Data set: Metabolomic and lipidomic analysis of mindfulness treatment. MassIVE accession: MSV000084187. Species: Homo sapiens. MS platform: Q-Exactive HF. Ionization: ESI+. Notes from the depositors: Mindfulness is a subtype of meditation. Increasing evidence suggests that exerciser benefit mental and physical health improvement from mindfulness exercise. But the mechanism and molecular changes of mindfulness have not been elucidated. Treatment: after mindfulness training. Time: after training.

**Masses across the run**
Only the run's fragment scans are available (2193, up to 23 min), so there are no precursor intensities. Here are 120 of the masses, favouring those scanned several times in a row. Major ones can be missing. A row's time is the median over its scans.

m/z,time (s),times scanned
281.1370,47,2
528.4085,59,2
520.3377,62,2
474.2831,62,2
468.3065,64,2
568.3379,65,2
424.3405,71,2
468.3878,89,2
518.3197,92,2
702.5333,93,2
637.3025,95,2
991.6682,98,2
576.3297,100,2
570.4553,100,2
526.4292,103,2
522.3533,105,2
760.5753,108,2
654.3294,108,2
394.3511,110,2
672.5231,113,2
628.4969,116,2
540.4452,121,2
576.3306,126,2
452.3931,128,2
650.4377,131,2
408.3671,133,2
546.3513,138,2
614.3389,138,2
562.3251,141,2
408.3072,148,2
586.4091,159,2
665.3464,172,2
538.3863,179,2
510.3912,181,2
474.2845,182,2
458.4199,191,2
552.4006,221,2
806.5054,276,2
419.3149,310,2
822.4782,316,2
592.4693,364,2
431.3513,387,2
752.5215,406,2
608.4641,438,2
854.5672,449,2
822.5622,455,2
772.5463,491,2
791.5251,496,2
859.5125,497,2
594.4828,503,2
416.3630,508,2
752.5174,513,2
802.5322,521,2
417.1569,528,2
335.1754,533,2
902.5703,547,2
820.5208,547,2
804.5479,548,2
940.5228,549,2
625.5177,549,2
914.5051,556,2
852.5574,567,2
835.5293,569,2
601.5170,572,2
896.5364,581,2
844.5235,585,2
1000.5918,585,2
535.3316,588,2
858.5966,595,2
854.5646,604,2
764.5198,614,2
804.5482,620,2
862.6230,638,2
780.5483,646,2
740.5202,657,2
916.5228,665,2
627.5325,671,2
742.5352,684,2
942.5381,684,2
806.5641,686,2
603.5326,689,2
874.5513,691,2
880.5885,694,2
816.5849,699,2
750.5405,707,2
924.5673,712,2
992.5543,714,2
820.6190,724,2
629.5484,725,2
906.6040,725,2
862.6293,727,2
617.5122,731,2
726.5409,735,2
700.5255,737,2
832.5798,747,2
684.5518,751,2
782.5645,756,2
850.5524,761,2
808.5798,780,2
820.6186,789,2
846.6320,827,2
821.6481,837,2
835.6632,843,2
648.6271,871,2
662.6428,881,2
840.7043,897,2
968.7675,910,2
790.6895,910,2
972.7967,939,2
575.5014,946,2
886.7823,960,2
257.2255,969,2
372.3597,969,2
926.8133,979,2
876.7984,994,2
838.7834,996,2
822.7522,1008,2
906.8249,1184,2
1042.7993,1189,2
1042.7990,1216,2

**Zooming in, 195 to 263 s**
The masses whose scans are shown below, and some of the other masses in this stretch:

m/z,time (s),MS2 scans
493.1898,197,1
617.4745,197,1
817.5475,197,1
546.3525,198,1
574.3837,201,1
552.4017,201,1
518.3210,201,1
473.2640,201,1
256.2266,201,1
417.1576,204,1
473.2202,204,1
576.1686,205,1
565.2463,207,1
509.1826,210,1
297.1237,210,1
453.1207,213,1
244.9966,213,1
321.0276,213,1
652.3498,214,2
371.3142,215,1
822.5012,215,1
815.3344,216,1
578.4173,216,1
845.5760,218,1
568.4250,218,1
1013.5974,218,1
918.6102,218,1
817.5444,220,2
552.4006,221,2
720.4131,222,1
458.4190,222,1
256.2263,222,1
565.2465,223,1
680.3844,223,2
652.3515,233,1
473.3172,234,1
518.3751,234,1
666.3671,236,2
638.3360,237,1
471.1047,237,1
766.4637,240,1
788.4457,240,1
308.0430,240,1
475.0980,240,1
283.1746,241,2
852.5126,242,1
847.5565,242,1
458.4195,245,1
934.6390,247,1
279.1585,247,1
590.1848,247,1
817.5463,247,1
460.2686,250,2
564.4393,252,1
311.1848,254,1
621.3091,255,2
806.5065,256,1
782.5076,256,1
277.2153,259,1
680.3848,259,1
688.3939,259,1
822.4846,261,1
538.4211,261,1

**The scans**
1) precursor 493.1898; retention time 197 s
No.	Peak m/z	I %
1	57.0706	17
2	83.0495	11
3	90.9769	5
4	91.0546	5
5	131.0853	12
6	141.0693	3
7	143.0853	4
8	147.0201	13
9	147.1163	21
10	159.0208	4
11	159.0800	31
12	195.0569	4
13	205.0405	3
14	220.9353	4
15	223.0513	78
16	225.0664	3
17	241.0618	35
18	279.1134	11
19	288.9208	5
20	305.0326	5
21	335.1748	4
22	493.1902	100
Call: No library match. Formula: undetermined. Small ions: 147.1163 C11H15+, 131.0853 C10H11+, 91.0546 C7H7+, 83.0495 C5H7O+, 57.0706 C4H9+.

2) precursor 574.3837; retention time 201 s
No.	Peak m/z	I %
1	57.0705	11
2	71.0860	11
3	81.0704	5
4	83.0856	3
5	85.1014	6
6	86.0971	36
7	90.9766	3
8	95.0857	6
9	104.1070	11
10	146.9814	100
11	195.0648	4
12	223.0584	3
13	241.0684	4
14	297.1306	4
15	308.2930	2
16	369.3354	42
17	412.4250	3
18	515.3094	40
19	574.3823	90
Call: C28H58NNaO7P+; most likely C28H58NO7P as [M+Na]+. No structure assigned. Estimated probability 0.85.
Annotated peaks:
- 57.0705 C4H9+
- 71.0860 C5H11+
- 81.0704 C6H9+
- 85.1014 C6H13+
- 86.0971 C5H12N+
- 95.0857 C7H11+
- 104.1070 C5H14NO+
- 146.9814 C2H5NaO4P+
- 369.3354 C23H45O3+
- 515.3094 C25H49NaO7P+ (loss of C3H9N)
- 574.3823 precursor
Structure candidates for C28H58NO7P [M+Na]+, most likely first:
- CC(C)CCCCCCCCCCCCCC(C)CC(=O)OCC(O)COP(=O)([O-])OCC[N+](C)(C)C (25%)
- CCCCCCCCCCCCCCCCOC(C)(C)C(COP(=O)([O-])OCC[N+](C)(C)C)OC(C)=O (8%)
- not listed (67%)

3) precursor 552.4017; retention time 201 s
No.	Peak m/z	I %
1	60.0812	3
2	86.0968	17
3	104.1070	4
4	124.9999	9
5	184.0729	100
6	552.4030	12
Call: Comes out with scan 2, and together they fit one molecule, C28H58NO7P, as [M+Na]+ there and [M+H]+ here. LPC 20:0, C28H58NO7P, [M+H]+; lysophosphatidylcholine by its class-specific fragments.
Annotated peaks:
- 86.0968 C5H12N+
- 104.1070 C5H14NO+
- 124.9999 C2H6O4P+
- 184.0729 C5H15NO4P+
- 552.4030 precursor

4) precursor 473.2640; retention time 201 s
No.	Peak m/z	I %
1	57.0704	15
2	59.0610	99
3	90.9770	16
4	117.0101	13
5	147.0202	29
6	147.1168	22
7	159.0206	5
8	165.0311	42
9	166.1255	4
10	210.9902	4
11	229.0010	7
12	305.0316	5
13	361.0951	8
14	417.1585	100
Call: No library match. Formula: undetermined. Small ions: 147.1168 C11H15+, 59.0610 C2H7N2+, 57.0704 C4H9+.

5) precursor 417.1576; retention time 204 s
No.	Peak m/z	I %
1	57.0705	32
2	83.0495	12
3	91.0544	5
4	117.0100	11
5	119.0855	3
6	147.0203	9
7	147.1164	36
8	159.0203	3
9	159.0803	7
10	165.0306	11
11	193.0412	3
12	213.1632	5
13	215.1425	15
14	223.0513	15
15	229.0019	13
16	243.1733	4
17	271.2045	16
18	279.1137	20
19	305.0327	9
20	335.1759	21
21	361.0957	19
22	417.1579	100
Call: Tentatively CC(C)(C)c1ccc(OP2OCC3(COP(O)OC3)CO2)c(C(C)(C)C)c1 or a related isomer (C19H30O6P2, [M+H]+). Estimated probability 0.51.
Annotated peaks:
- 57.0705 C4H9+
- 83.0495 C5H7O+
- 91.0544 C7H7+
- 119.0855 C9H11+
- 147.0203 C5H8O3P+
- 147.1164 C11H15+
- 159.0203 C6H8O3P+
- 159.0803 C11H11O+
- 213.1632 C16H21+
- 215.1425 C15H19O+
- 223.0513 C11H12O3P+
- 229.0019 C5H11O6P2+
- 279.1137 C15H20O3P+
- 335.1759 C19H28O3P+ (loss of H3O3P)
- 361.0957 C15H23O6P2+ (loss of C4H8)
- 417.1579 precursor
Structure candidates for C19H30O6P2 [M+H]+, most likely first:
- CC(C)(C)c1ccc(OP2OCC3(COP(O)OC3)CO2)c(C(C)(C)C)c1 (39%)
- not listed (61%)

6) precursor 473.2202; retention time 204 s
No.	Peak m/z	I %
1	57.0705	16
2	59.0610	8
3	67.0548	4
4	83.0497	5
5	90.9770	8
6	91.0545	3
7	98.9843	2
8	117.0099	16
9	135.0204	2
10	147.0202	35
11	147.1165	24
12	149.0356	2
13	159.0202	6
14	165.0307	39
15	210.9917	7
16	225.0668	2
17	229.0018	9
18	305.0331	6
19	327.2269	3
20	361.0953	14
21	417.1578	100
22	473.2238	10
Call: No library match. Formula: undetermined. Small ions: 147.1165 C11H15+, 59.0610 C2H7N2+, 57.0705 C4H9+.

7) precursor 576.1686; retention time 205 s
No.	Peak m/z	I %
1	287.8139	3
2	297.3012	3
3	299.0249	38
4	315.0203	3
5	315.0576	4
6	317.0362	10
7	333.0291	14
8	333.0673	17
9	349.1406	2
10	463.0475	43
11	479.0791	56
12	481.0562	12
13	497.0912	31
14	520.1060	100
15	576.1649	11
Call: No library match. Formula candidates: C25H31NNaO13+, score 0.20.

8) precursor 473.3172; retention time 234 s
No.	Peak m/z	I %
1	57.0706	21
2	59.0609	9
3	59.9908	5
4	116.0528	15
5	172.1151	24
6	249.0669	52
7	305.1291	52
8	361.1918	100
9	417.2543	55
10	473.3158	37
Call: C29H46O3P+; most likely C29H45O3P as [M+H]+. No structure assigned. Estimated probability 0.89.
Annotated peaks:
- 57.0706 C4H9+
- 249.0669 C13H14O3P+
- 305.1291 C17H22O3P+
- 361.1918 C21H30O3P+
- 417.2543 C25H38O3P+ (loss of C4H8)
- 473.3158 precursor
Structure candidates for C29H45O3P [M+H]+, most likely first:
- CC(C)(C)c1ccc(OP(C)(=O)Oc2ccc(C(C)(C)C)cc2C(C)(C)C)c(C(C)(C)C)c1 (25%)
- bis(2,4-ditert-butylphenyl) methyl phosphite, COP(Oc1ccc(C(C)(C)C)cc1C(C)(C)C)Oc1ccc(C(C)(C)C)cc1C(C)(C)C (14%)
- Cc1cc(C(C)(C)C)c(OP(O)Oc2ccc(C(C)(C)C)cc2C(C)(C)C)c(C(C)(C)C)c1 (11%)
- not listed (50%)

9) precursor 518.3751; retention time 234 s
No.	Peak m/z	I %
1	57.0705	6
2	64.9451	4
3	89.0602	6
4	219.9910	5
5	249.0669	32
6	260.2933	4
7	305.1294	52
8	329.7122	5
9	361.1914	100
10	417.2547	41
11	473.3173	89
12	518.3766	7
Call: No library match. Formula: undetermined. Small ions: 89.0602 C4H9O2+, 57.0705 C4H9+.

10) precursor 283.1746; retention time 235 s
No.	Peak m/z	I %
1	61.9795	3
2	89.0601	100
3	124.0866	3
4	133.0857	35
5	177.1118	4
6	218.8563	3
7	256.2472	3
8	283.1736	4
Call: [M+H]+ of C12H26O7; probably Hexaethylene glycol, OCCOCCOCCOCCOCCOCCO or a near isomer. Estimated probability 0.80. Class: Organooxygen compounds.
Annotated peaks:
- 89.0601 C4H9O2+
- 133.0857 C6H13O3+
- 177.1118 C8H17O4+
- 283.1736 precursor
Structure candidates for C12H26O7 [M+H]+, most likely first:
- Hexaethylene glycol, OCCOCCOCCOCCOCCOCCO (46%)
- not listed (54%)

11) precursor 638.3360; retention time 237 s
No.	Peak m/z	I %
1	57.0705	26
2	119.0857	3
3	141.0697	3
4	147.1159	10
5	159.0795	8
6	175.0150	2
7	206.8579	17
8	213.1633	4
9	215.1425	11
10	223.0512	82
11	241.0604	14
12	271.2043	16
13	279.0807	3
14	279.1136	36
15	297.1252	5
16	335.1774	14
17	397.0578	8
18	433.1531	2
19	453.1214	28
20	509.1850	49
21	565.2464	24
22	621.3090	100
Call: [M+NH4]+ of C33H50O7P2; best candidate, uncertain: CC(C)(C)c1ccc(OP2OCC3(CO2)COP(=O)(Oc2ccc(C(C)(C)C)cc2C(C)(C)C)OC3)c(C(C)(C)C)c1. Estimated probability 0.54.
Annotated peaks:
- 57.0705 C4H9+
- 215.1425 C15H19O+
- 223.0512 C11H12O3P+
- 279.1136 C15H20O3P+
- 297.1252 C15H22O4P+
- 335.1774 C19H28O3P+
- 453.1214 C21H27O7P2+
- 509.1850 C25H35O7P2+
- 565.2464 C29H43O7P2+ (loss of C4H11N)
- 621.3090 C33H51O7P2+ (loss of NH3)
Structure candidates for C33H50O7P2 [M+NH4]+, most likely first:
- CC(C)(C)c1ccc(OP2OCC3(CO2)COP(=O)(Oc2ccc(C(C)(C)C)cc2C(C)(C)C)OC3)c(C(C)(C)C)c1 (54%)
- not listed (46%)

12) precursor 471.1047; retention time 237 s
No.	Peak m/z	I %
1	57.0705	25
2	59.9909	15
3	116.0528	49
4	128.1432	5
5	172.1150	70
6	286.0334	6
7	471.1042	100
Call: Reads as aluminium adduct ion (AlC17H25O12Na+). Estimated probability 0.61.

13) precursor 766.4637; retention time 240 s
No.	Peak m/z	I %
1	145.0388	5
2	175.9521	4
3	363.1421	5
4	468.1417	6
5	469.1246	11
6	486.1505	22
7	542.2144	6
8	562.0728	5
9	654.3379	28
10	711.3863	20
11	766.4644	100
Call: [M+H]+ of C44H59N7O5, probably Iscotrizinol, CCCCC(CC)COC(=O)c1ccc(Nc2nc(Nc3ccc(C(=O)NC(C)(C)C)cc3)nc(Nc3ccc(C(=O)OCC(CC)CCCC)cc3)n2)cc1. Estimated probability 0.82.
Annotated peaks:
- 145.0388 C8H5N2O+
- 363.1421 C15H19N6O5+
- 468.1417 C24H18N7O4+
- 469.1246 C24H17N6O5+
- 486.1505 C24H20N7O5+
- 542.2144 C28H28N7O5+
- 654.3379 C36H44N7O5+
- 766.4644 precursor
Structure candidates for C44H59N7O5 [M+H]+, most likely first:
- Iscotrizinol, CCCCC(CC)COC(=O)c1ccc(Nc2nc(Nc3ccc(C(=O)NC(C)(C)C)cc3)nc(Nc3ccc(C(=O)OCC(CC)CCCC)cc3)n2)cc1 (82%)
- not listed (18%)

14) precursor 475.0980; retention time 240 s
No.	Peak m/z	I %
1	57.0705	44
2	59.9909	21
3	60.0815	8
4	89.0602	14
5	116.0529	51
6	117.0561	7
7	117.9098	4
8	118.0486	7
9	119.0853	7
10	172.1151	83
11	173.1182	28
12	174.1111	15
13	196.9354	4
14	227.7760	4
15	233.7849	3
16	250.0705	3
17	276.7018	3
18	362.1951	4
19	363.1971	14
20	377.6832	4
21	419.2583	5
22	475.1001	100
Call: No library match. Formula: undetermined. Small ions: 119.0853 C9H11+, 89.0602 C4H9O2+, 60.0815 C3H10N+, 57.0705 C4H9+.

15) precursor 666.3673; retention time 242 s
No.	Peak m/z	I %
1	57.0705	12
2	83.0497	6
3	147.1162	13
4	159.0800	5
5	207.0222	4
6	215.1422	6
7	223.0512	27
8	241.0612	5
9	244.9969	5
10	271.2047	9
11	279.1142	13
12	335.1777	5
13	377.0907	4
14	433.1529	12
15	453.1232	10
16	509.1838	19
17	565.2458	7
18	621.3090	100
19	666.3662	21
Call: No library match. Formula: undetermined. Small ions: 83.0497 C5H7O+, 57.0705 C4H9+.

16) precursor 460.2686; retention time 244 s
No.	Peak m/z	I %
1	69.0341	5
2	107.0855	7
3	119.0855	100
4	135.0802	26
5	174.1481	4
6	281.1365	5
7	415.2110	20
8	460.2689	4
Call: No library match. Formula candidates: C26H38NO6+, score 0.79. Assuming C26H38NO6+: fragments: 415.2110 C24H31O6+, 135.0802 C9H11O+, 119.0855 C9H11+, 107.0855 C8H11+, 69.0341 C4H5O+.

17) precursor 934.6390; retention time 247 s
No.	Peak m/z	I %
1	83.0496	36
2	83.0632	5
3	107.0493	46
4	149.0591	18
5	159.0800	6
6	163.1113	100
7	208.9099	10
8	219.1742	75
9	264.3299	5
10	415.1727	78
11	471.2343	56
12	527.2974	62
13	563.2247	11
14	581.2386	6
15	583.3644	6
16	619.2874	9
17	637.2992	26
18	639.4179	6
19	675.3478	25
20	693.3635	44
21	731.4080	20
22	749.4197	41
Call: [M+NH4]+ of C56H84O10, probably CC(C)(C)c1cc(CCC(=O)OCC(CO)(COC(=O)CCc2cc(C(C)(C)C)c(O)c(C(C)(C)C)c2)COC(=O)CCc2cc(C(C)(C)C)c(O)c(C(C)(C)C)c2)cc(C(C)(C)C)c1O. Estimated probability 0.74.
Annotated peaks:
- 83.0496 C5H7O+
- 107.0493 C7H7O+ hydroxybenzyl
- 149.0591 C9H9O2+
- 159.0800 C11H11O+
- 163.1113 C11H15O+
- 219.1742 C15H23O+ from *Cc1cc(C(C)(C)C)c(O)c(C(C)(C)C)c1
- 471.2343 C34H31O2+
- 581.2386 C32H37O10+
- 583.3644 C35H51O7+
- 637.2992 C36H45O10+
- 693.3635 C40H53O10+
Structure candidates for C56H84O10 [M+NH4]+, most likely first:
- CC(C)(C)c1cc(CCC(=O)OCC(CO)(COC(=O)CCc2cc(C(C)(C)C)c(O)c(C(C)(C)C)c2)COC(=O)CCc2cc(C(C)(C)C)c(O)c(C(C)(C)C)c2)cc(C(C)(C)C)c1O (74%)
- not listed (26%)

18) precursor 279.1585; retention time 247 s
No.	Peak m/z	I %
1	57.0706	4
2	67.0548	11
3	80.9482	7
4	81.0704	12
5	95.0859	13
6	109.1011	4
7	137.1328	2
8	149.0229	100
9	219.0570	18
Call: C16H23O4+; most likely C16H22O4 as [M+H]+. No structure assigned. Estimated probability 0.95. Class: Benzene and substituted derivatives.
Annotated peaks:
- 67.0548 C5H7+
- 81.0704 C6H9+
- 95.0859 C7H11+
- 149.0229 C8H5O3+

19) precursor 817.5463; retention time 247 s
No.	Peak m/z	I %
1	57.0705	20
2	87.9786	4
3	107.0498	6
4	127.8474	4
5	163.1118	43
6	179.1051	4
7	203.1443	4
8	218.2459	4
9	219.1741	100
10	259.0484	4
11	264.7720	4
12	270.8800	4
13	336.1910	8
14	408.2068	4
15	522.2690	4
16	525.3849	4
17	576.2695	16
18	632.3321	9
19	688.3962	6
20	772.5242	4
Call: Best ion formula, uncertain: C48H73N4O7+. A better scan would help confirm this. Estimated probability 0.65.
Annotated peaks:
- 57.0705 C4H9+
- 107.0498 C7H7O+
- 163.1118 C11H15O+
- 219.1741 C15H23O+
- 336.1910 C17H26N3O4+
- 408.2068 C27H26N3O+
- 525.3849 C36H49N2O+
- 576.2695 C32H38N3O7+
- 632.3321 C36H46N3O7+
- 688.3962 C40H54N3O7+
- 772.5242 C47H70N3O6+ (loss of CH3NO)

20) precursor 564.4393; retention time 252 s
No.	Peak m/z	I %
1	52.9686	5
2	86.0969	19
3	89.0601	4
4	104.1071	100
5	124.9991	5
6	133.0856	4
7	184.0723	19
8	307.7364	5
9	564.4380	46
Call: C30H63NO6P+; most likely C30H62NO6P as [M+H]+. No structure assigned. Estimated probability 0.94. Class: Glycerophospholipids.
Annotated peaks:
- 86.0969 C5H12N+
- 104.1071 C5H14NO+
- 124.9991 C2H6O4P+
- 564.4380 precursor

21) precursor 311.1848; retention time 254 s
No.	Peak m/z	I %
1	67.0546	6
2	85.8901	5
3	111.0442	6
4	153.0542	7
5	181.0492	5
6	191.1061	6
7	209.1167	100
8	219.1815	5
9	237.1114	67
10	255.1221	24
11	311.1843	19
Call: C17H27O5+; most likely C17H26O5 as [M+H]+. No structure assigned. Estimated probability 0.83.
Annotated peaks:
- 67.0546 C5H7+
- 111.0442 C6H7O2+
- 153.0542 C8H9O3+
- 181.0492 C9H9O4+
- 191.1061 C12H15O2+
- 209.1167 C12H17O3+
- 237.1114 C13H17O4+ (loss of C4H10O)
- 255.1221 C13H19O5+ (loss of C4H8)
- 311.1843 precursor

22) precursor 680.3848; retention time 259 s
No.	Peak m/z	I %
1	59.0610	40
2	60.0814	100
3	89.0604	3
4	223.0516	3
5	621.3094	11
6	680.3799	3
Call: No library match. Formula: undetermined. Small ions: 60.0814 C3H10N+, 59.0610 C2H7N2+.

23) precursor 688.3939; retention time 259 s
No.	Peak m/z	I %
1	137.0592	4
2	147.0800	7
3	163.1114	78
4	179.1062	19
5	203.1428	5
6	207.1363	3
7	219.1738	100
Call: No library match. Formula candidates: C40H54N3O7+, score 0.09.

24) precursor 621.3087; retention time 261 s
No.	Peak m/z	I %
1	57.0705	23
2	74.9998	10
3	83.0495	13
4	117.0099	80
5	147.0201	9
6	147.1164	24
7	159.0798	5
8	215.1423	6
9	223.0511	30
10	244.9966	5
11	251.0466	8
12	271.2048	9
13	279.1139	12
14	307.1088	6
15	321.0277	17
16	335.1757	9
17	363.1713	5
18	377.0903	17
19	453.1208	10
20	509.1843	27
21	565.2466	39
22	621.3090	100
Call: C33H51O7P2+; most likely C33H50O7P2 as [M+H]+. No structure assigned. Estimated probability 0.71.
Annotated peaks:
- 57.0705 C4H9+
- 83.0495 C5H7O+
- 147.0201 C5H8O3P+
- 147.1164 C11H15+
- 159.0798 C11H11O+
- 215.1423 C15H19O+
- 223.0511 C11H12O3P+
- 244.9966 C5H11O7P2+
- 251.0466 C12H12O4P+
- 271.2048 C19H27O+
- 279.1139 C15H20O3P+
- 307.1088 C16H20O4P+
- 321.0277 C11H15O7P2+
- 335.1757 C12H33O6P2+
- 377.0903 C15H23O7P2+
- 509.1843 C25H35O7P2+
- 565.2466 C29H43O7P2+ (loss of C4H8)
- 621.3090 precursor
Structure candidates for C33H50O7P2 [M+H]+, most likely first:
- CC(C)(C)c1ccc(OP2OCC3(CO2)COP(=O)(Oc2ccc(C(C)(C)C)cc2C(C)(C)C)OC3)c(C(C)(C)C)c1 (38%)
- CC(C)(C)c1ccc(OP2(=O)OCC3(CO2)COP(=O)(c2ccc(C(C)(C)C)cc2C(C)(C)C)OC3)c(C(C)(C)C)c1 (in silico) (5%)
- not listed (57%)

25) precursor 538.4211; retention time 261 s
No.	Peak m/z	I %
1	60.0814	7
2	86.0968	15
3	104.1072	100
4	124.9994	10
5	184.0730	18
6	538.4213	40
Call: C28H61NO6P+; most likely C28H60NO6P as [M+H]+. No structure assigned. Estimated probability 0.88. Class: Glycerophospholipids.
Annotated peaks:
- 60.0814 C3H10N+
- 86.0968 C5H12N+
- 104.1072 C5H14NO+
- 124.9994 C2H6O4P+
- 184.0730 C5H15NO4P+
- 538.4213 precursor

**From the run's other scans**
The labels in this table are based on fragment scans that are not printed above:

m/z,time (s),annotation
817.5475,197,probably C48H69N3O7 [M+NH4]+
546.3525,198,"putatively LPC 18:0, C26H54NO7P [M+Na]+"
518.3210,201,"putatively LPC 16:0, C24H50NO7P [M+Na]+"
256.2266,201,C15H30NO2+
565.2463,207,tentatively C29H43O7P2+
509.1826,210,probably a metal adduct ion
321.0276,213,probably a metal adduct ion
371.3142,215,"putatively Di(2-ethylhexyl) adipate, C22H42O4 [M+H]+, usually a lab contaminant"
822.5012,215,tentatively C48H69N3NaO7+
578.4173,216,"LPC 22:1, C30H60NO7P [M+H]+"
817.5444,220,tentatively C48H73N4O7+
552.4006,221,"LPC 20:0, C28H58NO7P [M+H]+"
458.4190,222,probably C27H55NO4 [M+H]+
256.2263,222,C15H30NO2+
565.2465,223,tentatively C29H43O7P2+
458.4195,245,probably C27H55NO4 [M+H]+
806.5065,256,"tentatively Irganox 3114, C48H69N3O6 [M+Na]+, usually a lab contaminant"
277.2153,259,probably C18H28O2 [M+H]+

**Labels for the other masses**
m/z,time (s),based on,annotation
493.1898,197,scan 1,unassigned
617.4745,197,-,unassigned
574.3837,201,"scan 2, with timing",probably [M+Na]+ of the molecule that gives 552.4017 (LPC 20:0)
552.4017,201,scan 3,"LPC 20:0, C28H58NO7P [M+H]+"
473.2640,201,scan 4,unassigned
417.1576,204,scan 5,"tentatively CC(C)(C)c1ccc(OP2OCC3(COP(O)OC3)CO2)c(C(C)(C)C)c1 or an isomer, C19H30O6P2 [M+H]+, usually a lab contaminant"
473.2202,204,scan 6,unassigned
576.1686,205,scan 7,unassigned
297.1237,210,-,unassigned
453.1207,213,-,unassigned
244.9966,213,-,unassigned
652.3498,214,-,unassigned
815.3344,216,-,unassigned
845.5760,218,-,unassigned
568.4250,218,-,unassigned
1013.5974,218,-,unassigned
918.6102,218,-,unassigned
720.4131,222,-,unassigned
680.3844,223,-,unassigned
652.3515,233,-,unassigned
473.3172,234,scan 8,probably C29H45O3P [M+H]+
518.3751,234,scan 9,unassigned
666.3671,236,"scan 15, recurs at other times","unassigned (perhaps background, or a peak's tail)"
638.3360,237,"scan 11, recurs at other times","tentatively CC(C)(C)c1ccc(OP2OCC3(CO2)COP(=O)(Oc2ccc(C(C)(C)C)cc2C(C)(C)C)OC3)c(C(C)(C)C)c1, C33H50O7P2 [M+NH4]+, usually a lab contaminant (perhaps background, or a peak's tail)"
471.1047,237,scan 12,probably an aluminium adduct ion
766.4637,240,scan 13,"likely Iscotrizinol, C44H59N7O5 [M+H]+, usually a lab contaminant"
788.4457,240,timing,"probably [M+Na]+ of the molecule that gives 766.4637 (likely Iscotrizinol), usually a lab contaminant"
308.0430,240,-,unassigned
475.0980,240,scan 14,unassigned
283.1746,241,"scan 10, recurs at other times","likely Hexaethylene glycol or an isomer, C12H26O7 [M+H]+, usually a lab contaminant (perhaps background, or a peak's tail)"
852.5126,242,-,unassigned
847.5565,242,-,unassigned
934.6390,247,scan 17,"likely CC(C)(C)c1cc(CCC(=O)OCC(CO)(COC(=O)CCc2cc(C(C)(C)C)c(O)c(C(C)(C)C)c2)COC(=O)CCc2cc(C(C)(C)C)c(O)c(C(C)(C)C)c2)cc(C(C)(C)C)c1O, C56H84O10 [M+NH4]+, usually a lab contaminant"
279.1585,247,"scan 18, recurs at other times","probably C16H22O4 [M+H]+ (perhaps background, or a peak's tail)"
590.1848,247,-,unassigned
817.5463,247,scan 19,tentatively C48H73N4O7+
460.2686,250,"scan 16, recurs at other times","unassigned (perhaps background, or a peak's tail)"
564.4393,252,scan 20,probably C30H62NO6P [M+H]+
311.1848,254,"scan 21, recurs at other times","probably C17H26O5 [M+H]+ (perhaps background, or a peak's tail)"
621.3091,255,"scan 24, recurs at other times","probably C33H50O7P2 [M+H]+ (perhaps background, or a peak's tail)"
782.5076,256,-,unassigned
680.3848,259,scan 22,unassigned
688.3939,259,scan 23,unassigned
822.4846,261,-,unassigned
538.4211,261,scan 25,probably C28H60NO6P [M+H]+

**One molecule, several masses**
- At 201 s, 2 masses probably come from one molecule, LPC 20:0 (C28H58NO7P): 552.4017 [M+H]+ and 574.3837 [M+Na]+.
- At 240 s, 2 masses probably come from one molecule, likely Iscotrizinol (C44H59N7O5), usually a lab contaminant: 766.4637 [M+H]+ and 788.4457 [M+Na]+.